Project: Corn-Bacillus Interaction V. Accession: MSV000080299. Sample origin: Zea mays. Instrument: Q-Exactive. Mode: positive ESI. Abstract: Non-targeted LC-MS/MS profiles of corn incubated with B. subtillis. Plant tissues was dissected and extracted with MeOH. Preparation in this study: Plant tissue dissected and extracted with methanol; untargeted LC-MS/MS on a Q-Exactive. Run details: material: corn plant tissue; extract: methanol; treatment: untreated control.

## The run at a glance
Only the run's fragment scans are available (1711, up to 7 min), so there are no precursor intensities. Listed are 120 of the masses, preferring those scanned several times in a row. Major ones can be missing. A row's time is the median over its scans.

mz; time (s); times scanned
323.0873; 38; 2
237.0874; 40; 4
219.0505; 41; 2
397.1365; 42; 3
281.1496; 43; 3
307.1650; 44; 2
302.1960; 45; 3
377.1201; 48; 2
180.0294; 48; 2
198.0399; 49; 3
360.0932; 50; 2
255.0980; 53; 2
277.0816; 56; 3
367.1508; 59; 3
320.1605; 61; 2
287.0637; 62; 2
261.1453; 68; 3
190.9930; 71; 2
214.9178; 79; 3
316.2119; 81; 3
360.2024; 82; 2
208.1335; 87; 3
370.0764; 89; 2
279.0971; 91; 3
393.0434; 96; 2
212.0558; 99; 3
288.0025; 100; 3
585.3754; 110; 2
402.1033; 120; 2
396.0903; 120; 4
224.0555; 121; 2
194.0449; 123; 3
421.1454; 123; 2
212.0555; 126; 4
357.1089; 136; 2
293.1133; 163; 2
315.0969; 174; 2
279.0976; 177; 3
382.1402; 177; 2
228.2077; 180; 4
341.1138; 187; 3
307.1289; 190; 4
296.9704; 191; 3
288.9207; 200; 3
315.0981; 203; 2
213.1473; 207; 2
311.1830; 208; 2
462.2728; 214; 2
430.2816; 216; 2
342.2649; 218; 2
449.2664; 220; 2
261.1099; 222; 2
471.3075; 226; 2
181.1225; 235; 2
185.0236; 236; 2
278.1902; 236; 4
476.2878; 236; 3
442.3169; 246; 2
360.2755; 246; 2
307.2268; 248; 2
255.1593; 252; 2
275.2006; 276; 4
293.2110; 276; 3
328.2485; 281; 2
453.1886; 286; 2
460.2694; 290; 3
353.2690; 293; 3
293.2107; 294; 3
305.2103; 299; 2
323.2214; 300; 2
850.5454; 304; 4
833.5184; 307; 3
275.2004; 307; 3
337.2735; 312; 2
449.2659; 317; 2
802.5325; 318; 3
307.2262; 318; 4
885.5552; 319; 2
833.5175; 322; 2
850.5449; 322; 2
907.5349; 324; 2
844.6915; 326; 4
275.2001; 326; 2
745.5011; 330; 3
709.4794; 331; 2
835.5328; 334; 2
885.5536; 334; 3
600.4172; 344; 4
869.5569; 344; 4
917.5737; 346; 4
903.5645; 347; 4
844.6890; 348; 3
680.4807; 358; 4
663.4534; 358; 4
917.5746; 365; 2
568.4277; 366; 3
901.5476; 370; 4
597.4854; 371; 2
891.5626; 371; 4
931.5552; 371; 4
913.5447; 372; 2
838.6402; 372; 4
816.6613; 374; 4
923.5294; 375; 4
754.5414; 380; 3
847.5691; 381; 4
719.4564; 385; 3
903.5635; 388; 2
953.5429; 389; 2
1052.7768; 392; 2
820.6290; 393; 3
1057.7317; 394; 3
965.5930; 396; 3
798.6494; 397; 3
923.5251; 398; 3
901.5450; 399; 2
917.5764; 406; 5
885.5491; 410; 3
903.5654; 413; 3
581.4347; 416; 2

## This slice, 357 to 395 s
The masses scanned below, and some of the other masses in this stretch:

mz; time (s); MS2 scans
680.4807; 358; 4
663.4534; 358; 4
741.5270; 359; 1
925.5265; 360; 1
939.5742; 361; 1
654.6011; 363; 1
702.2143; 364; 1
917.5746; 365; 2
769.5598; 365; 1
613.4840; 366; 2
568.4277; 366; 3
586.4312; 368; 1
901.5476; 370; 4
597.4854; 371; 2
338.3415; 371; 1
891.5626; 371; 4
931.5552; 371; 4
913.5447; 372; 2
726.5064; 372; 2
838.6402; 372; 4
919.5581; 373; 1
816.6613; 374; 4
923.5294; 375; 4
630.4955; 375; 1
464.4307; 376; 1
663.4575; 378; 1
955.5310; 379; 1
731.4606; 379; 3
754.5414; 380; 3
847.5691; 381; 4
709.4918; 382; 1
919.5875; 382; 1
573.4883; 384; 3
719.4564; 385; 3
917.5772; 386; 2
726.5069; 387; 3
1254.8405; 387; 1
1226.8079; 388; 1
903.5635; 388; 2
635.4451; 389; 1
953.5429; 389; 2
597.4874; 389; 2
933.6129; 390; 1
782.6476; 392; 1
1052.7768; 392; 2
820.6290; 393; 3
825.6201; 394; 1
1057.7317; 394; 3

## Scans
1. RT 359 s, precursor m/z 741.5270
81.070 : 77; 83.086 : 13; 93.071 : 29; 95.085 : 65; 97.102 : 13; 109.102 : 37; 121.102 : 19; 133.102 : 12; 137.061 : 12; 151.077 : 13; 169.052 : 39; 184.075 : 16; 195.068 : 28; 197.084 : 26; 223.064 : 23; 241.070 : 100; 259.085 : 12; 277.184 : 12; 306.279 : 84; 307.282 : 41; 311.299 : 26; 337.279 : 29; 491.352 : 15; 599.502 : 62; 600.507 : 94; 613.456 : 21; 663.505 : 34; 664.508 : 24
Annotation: The ion is C41H75NO8P+. Likely class: Glycerophospholipids. The selected precursor is its M+1 isotope peak.

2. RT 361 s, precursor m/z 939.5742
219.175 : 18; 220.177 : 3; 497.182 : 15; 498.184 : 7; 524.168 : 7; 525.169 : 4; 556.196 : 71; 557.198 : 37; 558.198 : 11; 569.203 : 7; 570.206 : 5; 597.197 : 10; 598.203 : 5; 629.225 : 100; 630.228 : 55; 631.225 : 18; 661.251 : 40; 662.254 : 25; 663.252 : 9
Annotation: Ion formula probably C56H86NaO6P2+. Another ion of the same compound would help confirm this.

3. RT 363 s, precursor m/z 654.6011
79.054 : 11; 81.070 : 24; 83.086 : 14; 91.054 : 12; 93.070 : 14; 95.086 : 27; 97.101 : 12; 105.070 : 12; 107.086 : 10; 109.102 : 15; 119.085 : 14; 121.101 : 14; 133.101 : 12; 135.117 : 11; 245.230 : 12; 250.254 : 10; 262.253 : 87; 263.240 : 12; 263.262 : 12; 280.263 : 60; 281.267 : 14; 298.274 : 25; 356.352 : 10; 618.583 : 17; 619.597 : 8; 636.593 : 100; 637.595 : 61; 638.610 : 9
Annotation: The ion is C40H80NO5+. Likely class: Sphingolipids.
Peaks:
  m/z 79.054 C6H7+
  m/z 81.070 C6H9+
  m/z 83.086 C6H11+
  m/z 91.054 C7H7+
  m/z 93.070 C7H9+
  m/z 95.086 C7H11+
  m/z 97.101 C7H13+
  m/z 105.070 C8H9+
  m/z 107.086 C8H11+
  m/z 109.102 C8H13+
  m/z 119.085 C9H11+
  m/z 121.101 C9H13+
  m/z 133.101 C10H13+
  m/z 135.117 C10H15+
  m/z 250.254 C17H32N+
  m/z 262.253 C18H32N+
  m/z 280.263 C18H34NO+
  m/z 298.274 C18H36NO2+
  m/z 356.352 C22H46NO2+
  m/z 618.583 C40H76NO3+
  m/z 636.593 C40H78NO4+

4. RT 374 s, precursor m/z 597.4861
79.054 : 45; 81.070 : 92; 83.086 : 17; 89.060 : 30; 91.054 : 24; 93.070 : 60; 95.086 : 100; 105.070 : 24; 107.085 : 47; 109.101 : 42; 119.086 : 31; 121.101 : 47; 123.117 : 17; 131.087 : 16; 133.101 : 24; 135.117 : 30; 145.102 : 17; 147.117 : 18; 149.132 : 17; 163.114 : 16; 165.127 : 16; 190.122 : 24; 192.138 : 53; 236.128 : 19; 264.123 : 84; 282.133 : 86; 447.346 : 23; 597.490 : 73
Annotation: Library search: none. Formula: undetermined. By mass alone: 149.132 C11H17+, 147.117 C11H15+, 145.102 C11H13+, 135.117 C10H15+, 133.101 C10H13+, 131.087 C10H11+, 123.117 C9H15+, 121.101 C9H13+, 119.086 C9H11+, 109.101 C8H13+, 107.085 C8H11+, 105.070 C8H9+, 95.086 C7H11+, 93.070 C7H9+, 91.054 C7H7+, 89.060 C4H9O2+, 83.086 C6H11+, 81.070 C6H9+, 79.054 C6H7+.

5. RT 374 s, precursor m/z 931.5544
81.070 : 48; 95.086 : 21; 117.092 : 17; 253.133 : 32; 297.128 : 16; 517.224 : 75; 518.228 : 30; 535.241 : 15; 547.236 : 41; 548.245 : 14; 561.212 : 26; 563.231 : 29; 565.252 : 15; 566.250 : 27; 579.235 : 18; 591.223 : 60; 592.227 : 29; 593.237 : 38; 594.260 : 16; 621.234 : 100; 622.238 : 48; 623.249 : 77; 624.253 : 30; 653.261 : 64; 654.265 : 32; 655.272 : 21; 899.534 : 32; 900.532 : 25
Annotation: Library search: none. Formula: undetermined. By mass alone: 117.092 C6H13O2+, 95.086 C7H11+, 81.070 C6H9+.

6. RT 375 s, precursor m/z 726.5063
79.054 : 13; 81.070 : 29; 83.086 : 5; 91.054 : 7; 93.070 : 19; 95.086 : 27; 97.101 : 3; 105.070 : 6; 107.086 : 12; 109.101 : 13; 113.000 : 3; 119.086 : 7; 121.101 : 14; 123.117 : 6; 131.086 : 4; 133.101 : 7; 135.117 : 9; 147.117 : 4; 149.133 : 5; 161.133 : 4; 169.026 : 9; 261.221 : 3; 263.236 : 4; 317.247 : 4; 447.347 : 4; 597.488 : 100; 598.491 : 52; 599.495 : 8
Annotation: Tentatively CCC=CCC=CCC=CCCCCCCCC(=O)OC(COC(=O)CCCCCCCC=CCC=CCCCCC)COP(=O)(O)OC or a related isomer (C40H69O8P, [M+NH4]+). Likely class: Glycerophospholipids.
Peaks:
  m/z 79.054 C6H7+
  m/z 81.070 C6H9+
  m/z 83.086 C6H11+
  m/z 91.054 C7H7+
  m/z 93.070 C7H9+
  m/z 95.086 C7H11+
  m/z 105.070 C8H9+
  m/z 107.086 C8H11+
  m/z 109.101 C8H13+
  m/z 119.086 C9H11+
  m/z 121.101 C9H13+
  m/z 123.117 C9H15+
  m/z 133.101 C10H13+
  m/z 135.117 C10H15+
  m/z 147.117 C11H15+
  m/z 149.133 C11H17+
  m/z 161.133 C12H17+
  m/z 169.026 C4H10O5P+

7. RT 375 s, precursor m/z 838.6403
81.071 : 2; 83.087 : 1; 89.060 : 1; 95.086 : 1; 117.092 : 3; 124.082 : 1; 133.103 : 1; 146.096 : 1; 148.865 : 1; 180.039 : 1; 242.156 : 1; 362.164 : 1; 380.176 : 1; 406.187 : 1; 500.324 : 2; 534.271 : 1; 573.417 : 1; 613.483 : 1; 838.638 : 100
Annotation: Likely the lipid HexCer 40:1;O4 (C46H89NO10, [M+Na]+). Another ion of the same compound would help confirm this.
Peaks:
  m/z 81.071 C6H9+
  m/z 83.087 C6H11+
  m/z 95.086 C7H11+
  m/z 117.092 C6H13O2+
  m/z 146.096 C10H12N+
  m/z 500.324 C26H46NO8+
  m/z 838.638 C46H89NNaO10+ precursor

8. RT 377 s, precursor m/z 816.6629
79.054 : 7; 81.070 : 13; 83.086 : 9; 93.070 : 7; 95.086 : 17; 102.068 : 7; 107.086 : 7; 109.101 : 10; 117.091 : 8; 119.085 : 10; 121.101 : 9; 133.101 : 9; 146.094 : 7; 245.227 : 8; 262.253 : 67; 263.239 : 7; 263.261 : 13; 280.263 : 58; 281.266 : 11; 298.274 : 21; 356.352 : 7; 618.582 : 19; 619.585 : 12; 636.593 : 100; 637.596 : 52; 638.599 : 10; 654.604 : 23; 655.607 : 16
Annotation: Appears at about the same time as scan 7, and together they fit one molecule, C46H89NO10, as [M+Na]+ there and [M+H]+ here. That would make the ion C46H90NO10+.
Peaks:
  m/z 79.054 C6H7+
  m/z 81.070 C6H9+
  m/z 83.086 C6H11+
  m/z 93.070 C7H9+
  m/z 95.086 C7H11+
  m/z 107.086 C8H11+
  m/z 109.101 C8H13+
  m/z 117.091 C6H13O2+
  m/z 119.085 C9H11+
  m/z 121.101 C9H13+
  m/z 133.101 C10H13+
  m/z 245.227 C18H29+
  m/z 262.253 C18H32N+
  m/z 263.239 C18H31O+
  m/z 280.263 C18H34NO+
  m/z 298.274 C18H36NO2+
  m/z 356.352 C22H46NO2+
  m/z 618.582 C40H76NO3+
  m/z 619.585 C44H75O+
  m/z 636.593 C40H78NO4+
  m/z 637.596 C44H77O2+
  m/z 654.604 C40H80NO5+
  m/z 655.607 C44H79O3+

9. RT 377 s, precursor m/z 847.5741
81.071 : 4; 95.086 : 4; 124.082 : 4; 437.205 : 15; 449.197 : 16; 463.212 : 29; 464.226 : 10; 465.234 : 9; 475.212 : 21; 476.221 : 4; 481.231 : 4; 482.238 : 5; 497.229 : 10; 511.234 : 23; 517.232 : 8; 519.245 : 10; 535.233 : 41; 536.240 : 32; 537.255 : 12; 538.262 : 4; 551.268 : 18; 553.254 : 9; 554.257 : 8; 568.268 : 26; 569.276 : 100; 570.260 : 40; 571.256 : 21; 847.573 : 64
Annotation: Ion formula probably C53H75N4O5+.
Peaks:
  m/z 437.205 C25H29N2O5+
  m/z 449.197 C28H25N4O2+
  m/z 463.212 C29H27N4O2+
  m/z 465.234 C34H29N2+
  m/z 475.212 C30H27N4O2+
  m/z 497.229 C32H33O5+
  m/z 511.234 C30H31N4O4+
  m/z 535.233 C32H31N4O4+
  m/z 536.240 C34H34NO5+
  m/z 537.255 C34H35NO5+•
  m/z 551.268 C33H35N4O4+
  m/z 568.268 C33H36N4O5+•
  m/z 569.276 C33H37N4O5+
  m/z 847.573 C53H75N4O5+ precursor

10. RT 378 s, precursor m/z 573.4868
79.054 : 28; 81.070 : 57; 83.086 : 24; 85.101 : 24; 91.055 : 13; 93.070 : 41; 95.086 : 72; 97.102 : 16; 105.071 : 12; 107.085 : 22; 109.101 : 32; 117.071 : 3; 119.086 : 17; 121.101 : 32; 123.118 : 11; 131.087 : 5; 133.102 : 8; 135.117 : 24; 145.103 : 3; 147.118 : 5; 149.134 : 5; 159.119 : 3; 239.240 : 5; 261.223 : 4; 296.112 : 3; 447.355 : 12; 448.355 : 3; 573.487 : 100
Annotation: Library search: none. Tentative formulas, best first: C37H65O4+ 0.63; C32H65N2O6+ 0.13. Assuming C37H65O4+: fragments: 261.223 C18H29O+, 147.118 C11H15+, 135.117 C10H15+, 133.102 C10H13+, 121.101 C9H13+, 119.086 C9H11+, 117.071 C9H9+, 109.101 C8H13+, 107.085 C8H11+, 105.071 C8H9+, 97.102 C7H13+, 95.086 C7H11+, 93.070 C7H9+, 91.055 C7H7+, 85.101 C6H13+, 83.086 C6H11+, 81.070 C6H9+, 79.054 C6H7+.

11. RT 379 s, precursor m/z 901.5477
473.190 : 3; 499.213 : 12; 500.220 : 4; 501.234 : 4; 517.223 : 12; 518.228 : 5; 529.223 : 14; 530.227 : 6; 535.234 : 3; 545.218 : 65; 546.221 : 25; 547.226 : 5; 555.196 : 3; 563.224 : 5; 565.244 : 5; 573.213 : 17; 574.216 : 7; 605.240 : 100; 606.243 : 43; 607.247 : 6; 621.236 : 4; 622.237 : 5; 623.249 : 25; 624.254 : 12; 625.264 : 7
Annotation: Ion C55H73N4O7+, likely [M+H]+ of C55H72N4O7; structure open. Likely class: Tetrapyrroles and derivatives.
Peaks:
  m/z 545.218 C33H29N4O4+
  m/z 565.244 C33H33N4O5+
  m/z 573.213 C34H29N4O5+
  m/z 605.240 C35H33N4O6+
  m/z 623.249 C35H35N4O7+
  m/z 625.264 C35H37N4O7+

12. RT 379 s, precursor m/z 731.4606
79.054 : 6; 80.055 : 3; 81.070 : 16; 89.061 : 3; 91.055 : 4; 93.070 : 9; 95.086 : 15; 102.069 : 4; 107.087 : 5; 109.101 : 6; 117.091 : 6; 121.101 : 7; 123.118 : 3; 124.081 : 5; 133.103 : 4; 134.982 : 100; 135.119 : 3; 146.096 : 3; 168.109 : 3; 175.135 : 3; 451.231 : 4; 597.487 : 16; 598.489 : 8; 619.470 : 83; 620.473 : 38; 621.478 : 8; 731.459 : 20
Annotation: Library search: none. Formula: undetermined. By mass alone: 121.101 C9H13+, 109.101 C8H13+, 107.087 C8H11+, 95.086 C7H11+, 93.070 C7H9+, 81.070 C6H9+, 79.054 C6H7+.

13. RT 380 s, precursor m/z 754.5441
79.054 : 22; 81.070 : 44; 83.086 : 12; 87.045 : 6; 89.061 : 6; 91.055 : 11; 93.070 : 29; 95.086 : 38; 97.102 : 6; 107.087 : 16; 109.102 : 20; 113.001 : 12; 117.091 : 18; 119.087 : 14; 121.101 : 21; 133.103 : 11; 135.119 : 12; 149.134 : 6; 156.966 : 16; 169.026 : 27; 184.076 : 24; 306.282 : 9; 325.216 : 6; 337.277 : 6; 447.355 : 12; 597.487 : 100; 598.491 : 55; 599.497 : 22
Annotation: Ion formula probably C42H77NO8P+. A better scan would help confirm this.
Ranked candidates for C42H76NO8P [M+H]+:
  10% CCCCCC=CCC=CCCCCCCCC(=O)OCC(COP(=O)(O)OCCNC)OC(=O)CCCCCCCC=CCC=CCCCCC
  90% other
Peaks:
  m/z 79.054 C6H7+
  m/z 81.070 C6H9+
  m/z 83.086 C6H11+
  m/z 87.045 C4H7O2+
  m/z 91.055 C7H7+
  m/z 93.070 C7H9+
  m/z 95.086 C7H11+
  m/z 97.102 C7H13+
  m/z 107.087 C8H11+
  m/z 109.102 C8H13+
  m/z 113.001 CH6O4P+
  m/z 117.091 C6H13O2+
  m/z 121.101 C9H13+
  m/z 169.026 C4H10O5P+
  m/z 184.076 C12H10NO+

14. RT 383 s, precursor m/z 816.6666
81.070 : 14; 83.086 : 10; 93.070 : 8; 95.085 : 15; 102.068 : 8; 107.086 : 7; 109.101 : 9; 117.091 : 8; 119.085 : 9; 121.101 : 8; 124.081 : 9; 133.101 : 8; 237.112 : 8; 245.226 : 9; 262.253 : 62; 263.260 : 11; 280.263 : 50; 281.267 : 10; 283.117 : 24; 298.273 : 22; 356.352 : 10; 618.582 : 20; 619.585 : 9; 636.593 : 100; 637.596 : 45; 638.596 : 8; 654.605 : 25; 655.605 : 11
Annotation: Comes out with scan 7, and the two masses fit one molecule, C46H89NO10, as [M+Na]+ there and [M+H]+ here. Without that clue: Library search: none. Formula: undetermined. By mass alone: 133.101 C10H13+, 121.101 C9H13+, 119.085 C9H11+, 109.101 C8H13+, 107.086 C8H11+, 95.085 C7H11+, 93.070 C7H9+, 83.086 C6H11+, 81.070 C6H9+.

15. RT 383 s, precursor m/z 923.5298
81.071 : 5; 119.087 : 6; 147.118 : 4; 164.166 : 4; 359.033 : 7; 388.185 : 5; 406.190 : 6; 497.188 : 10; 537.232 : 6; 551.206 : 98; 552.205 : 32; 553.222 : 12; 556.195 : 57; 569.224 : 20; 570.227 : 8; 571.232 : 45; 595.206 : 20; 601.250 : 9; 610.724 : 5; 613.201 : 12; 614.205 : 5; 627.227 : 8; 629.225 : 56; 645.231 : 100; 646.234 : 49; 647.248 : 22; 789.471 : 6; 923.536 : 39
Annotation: Appears at about the same time as scan 11, and the two masses fit one molecule, C55H72N4O7, as [M+H]+ there and [M+Na]+ here. The ion is then C55H72N4NaO7+.
Peaks:
  m/z 81.071 C6H9+
  m/z 119.087 C9H11+
  m/z 147.118 C11H15+
  m/z 552.205 C33H30NO7+
  m/z 595.206 C37H32NaO6+
  m/z 923.536 C55H72N4NaO7+ precursor

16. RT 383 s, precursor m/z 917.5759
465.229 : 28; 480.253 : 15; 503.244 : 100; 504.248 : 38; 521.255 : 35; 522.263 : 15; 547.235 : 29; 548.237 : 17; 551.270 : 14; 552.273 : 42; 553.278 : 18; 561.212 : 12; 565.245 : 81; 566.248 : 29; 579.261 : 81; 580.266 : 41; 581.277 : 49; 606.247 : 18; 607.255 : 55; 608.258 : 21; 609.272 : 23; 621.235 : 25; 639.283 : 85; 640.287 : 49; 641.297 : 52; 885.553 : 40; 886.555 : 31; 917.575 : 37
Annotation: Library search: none. Formula: undetermined. Neutral losses: CH4O to 885.553.

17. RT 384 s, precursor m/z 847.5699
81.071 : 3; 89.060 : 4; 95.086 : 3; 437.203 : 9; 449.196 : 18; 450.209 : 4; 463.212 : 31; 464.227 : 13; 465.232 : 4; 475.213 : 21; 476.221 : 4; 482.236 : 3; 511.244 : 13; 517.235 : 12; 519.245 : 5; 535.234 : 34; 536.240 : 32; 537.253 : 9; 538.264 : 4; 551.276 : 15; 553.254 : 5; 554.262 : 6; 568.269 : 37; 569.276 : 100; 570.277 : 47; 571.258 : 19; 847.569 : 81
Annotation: Ion formula probably C53H75N4O5+.
Peaks:
  m/z 437.203 C32H25N2+
  m/z 449.196 C28H25N4O2+
  m/z 463.212 C29H27N4O2+
  m/z 464.227 C34H28N2+•
  m/z 475.213 C30H27N4O2+
  m/z 511.244 C31H33N3O4+•
  m/z 517.235 C35H33O4+
  m/z 535.234 C32H31N4O4+
  m/z 536.240 C34H34NO5+
  m/z 537.253 C32H33N4O4+
  m/z 551.276 C36H39O5+
  m/z 554.262 C33H36N3O5+
  m/z 568.269 C33H36N4O5+•
  m/z 569.276 C33H37N4O5+
  m/z 847.569 C53H75N4O5+ precursor

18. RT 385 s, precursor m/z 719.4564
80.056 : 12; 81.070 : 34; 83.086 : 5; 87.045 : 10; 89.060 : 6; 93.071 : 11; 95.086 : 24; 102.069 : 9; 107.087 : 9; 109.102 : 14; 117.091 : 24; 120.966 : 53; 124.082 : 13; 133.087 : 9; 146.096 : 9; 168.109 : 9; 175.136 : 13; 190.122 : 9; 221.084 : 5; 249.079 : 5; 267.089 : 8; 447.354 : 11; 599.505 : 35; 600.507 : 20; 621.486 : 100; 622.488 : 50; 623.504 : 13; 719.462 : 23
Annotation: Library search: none. Formula: undetermined. By mass alone: 109.102 C8H13+, 107.087 C8H11+, 95.086 C7H11+, 93.071 C7H9+, 89.060 C4H9O2+, 87.045 C4H7O2+, 83.086 C6H11+, 81.070 C6H9+.

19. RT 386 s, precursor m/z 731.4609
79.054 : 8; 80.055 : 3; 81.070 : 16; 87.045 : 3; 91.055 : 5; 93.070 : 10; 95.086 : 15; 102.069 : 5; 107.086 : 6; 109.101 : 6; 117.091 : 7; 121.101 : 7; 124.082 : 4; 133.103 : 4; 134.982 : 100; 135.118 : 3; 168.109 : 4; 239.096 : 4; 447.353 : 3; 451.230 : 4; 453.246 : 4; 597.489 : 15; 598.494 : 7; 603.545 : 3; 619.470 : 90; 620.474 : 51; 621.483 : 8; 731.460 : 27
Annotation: Ion C40H69NaO8P+, likely [M+Na]+ of C40H69O8P; structure open. Likely class: Glycerophospholipids. A better scan would help confirm this.
Peaks:
  m/z 79.054 C6H7+
  m/z 81.070 C6H9+
  m/z 91.055 C7H7+
  m/z 93.070 C7H9+
  m/z 95.086 C7H11+
  m/z 107.086 C8H11+
  m/z 109.101 C8H13+
  m/z 117.091 C6H13O2+
  m/z 121.101 C9H13+
  m/z 134.982 CH5NaO4P+
  m/z 621.483 C39H66NaO4+
  m/z 731.460 C40H69NaO8P+ precursor

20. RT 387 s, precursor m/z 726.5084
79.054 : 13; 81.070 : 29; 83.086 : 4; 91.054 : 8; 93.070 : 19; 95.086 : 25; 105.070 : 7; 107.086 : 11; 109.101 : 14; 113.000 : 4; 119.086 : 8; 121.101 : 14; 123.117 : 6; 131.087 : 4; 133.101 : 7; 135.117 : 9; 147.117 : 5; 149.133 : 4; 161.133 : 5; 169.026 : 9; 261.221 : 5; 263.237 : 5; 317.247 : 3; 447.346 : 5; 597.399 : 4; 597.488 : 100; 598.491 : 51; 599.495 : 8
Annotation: Tentatively CCC=CCC=CCC=CCCCCCCCC(=O)OC(COC(=O)CCCCCCCC=CCC=CCCCCC)COP(=O)(O)OC or a related isomer (C40H69O8P, [M+NH4]+). Likely class: Glycerophospholipids.
Peaks:
  m/z 79.054 C6H7+
  m/z 81.070 C6H9+
  m/z 83.086 C6H11+
  m/z 91.054 C7H7+
  m/z 93.070 C7H9+
  m/z 95.086 C7H11+
  m/z 105.070 C8H9+
  m/z 107.086 C8H11+
  m/z 109.101 C8H13+
  m/z 119.086 C9H11+
  m/z 121.101 C9H13+
  m/z 123.117 C9H15+
  m/z 133.101 C10H13+
  m/z 135.117 C10H15+
  m/z 147.117 C11H15+
  m/z 161.133 C12H17+
  m/z 169.026 C4H10O5P+
  m/z 261.221 C18H29O+
  m/z 263.237 C18H31O+
  m/z 447.346 C28H47O4+

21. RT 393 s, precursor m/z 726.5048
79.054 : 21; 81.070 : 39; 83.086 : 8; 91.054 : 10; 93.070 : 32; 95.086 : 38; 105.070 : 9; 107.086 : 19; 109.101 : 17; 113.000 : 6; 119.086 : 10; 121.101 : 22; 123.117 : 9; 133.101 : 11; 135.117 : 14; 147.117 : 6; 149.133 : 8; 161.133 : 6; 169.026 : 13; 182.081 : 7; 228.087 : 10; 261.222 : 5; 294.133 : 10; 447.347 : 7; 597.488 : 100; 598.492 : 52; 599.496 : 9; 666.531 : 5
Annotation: The ion is C38H74NNaO8P+. Another ion of the same compound would help confirm this.
Peaks:
  m/z 79.054 C6H7+
  m/z 81.070 C6H9+
  m/z 83.086 C6H11+
  m/z 91.054 C7H7+
  m/z 93.070 C7H9+
  m/z 95.086 C7H11+
  m/z 105.070 C8H9+
  m/z 107.086 C8H11+
  m/z 109.101 C8H13+
  m/z 119.086 C9H11+
  m/z 121.101 C9H13+
  m/z 123.117 C9H15+
  m/z 133.101 C10H13+
  m/z 135.117 C10H15+
  m/z 147.117 C11H15+
  m/z 149.133 C11H17+
  m/z 161.133 C12H17+
  m/z 182.081 C9H12NO3+
  m/z 228.087 C10H14NO5+
  m/z 261.222 C18H29O+
  m/z 598.492 C33H70NNaO4P+

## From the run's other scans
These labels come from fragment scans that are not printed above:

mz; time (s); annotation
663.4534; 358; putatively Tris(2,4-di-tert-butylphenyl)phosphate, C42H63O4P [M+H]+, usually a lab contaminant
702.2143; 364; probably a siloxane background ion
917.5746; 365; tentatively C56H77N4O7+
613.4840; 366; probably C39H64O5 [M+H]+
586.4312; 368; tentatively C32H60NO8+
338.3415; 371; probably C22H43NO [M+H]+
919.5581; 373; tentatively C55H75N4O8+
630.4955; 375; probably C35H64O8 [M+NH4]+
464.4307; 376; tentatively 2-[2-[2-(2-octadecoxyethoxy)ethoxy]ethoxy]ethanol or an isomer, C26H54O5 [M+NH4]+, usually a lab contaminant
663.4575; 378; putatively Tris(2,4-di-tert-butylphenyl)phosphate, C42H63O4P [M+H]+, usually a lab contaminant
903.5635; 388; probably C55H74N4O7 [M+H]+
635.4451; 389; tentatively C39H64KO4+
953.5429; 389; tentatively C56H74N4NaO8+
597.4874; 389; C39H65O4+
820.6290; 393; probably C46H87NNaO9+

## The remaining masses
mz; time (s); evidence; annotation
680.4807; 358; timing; probably [M+NH4]+ of the molecule that gives 663.4534 (putatively Tris(2,4-di-tert-butylphenyl)phosphate), usually a lab contaminant
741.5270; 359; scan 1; perhaps an isotope peak of C41H75NO8P+
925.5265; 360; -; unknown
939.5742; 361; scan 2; tentatively C56H86NaO6P2+
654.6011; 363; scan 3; C40H80NO5+
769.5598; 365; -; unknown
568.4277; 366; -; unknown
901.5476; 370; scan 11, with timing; probably [M+H]+ of the molecule that gives 923.5294 (C55H72N4O7)
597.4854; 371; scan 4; unknown
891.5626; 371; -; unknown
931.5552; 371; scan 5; unknown
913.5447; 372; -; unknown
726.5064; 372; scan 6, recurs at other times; tentatively CCC=CCC=CCC=CCCCCCCCC(=O)OC(COC(=O)CCCCCCCC=CCC=CCCCCC)COP(=O)(O)OC or an isomer, C40H69O8P [M+NH4]+ (perhaps background, or a peak's tail)
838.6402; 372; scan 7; likely HexCer 40:1;O4, C46H89NO10 [M+Na]+
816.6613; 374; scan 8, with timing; probably [M+H]+ of the molecule that gives 838.6402 (likely HexCer 40:1;O4)
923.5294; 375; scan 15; probably C55H72N4O7 [M+Na]+
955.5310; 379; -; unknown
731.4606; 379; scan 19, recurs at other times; probably C40H69O8P [M+Na]+ (perhaps background, or a peak's tail)
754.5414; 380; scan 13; tentatively C42H77NO8P+
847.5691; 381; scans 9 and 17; tentatively C53H75N4O5+
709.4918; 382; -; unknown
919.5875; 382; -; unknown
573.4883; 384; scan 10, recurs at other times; unknown (perhaps background, or a peak's tail)
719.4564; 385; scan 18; unknown
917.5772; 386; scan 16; unknown
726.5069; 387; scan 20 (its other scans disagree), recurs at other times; tentatively CCC=CCC=CCC=CCCCCCCCC(=O)OC(COC(=O)CCCCCCCC=CCC=CCCCCC)COP(=O)(O)OC or an isomer, C40H69O8P [M+NH4]+ (perhaps background, or a peak's tail)
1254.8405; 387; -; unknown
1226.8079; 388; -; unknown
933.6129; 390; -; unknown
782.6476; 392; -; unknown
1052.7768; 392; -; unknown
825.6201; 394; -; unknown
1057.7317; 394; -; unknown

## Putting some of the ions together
- At 358 s, 2 masses probably come from one molecule, putatively Tris(2,4-di-tert-butylphenyl)phosphate (C42H63O4P), usually a lab contaminant: 663.4534 [M+H]+ and 680.4807 [M+NH4]+.
- At 372 s, 2 masses probably come from one molecule, likely HexCer 40:1;O4 (C46H89NO10): 838.6402 [M+Na]+ and 816.6613 [M+H]+.
- At 375 s, 2 masses probably come from one molecule, C55H72N4O7: 923.5294 [M+Na]+ and 901.5476 [M+H]+.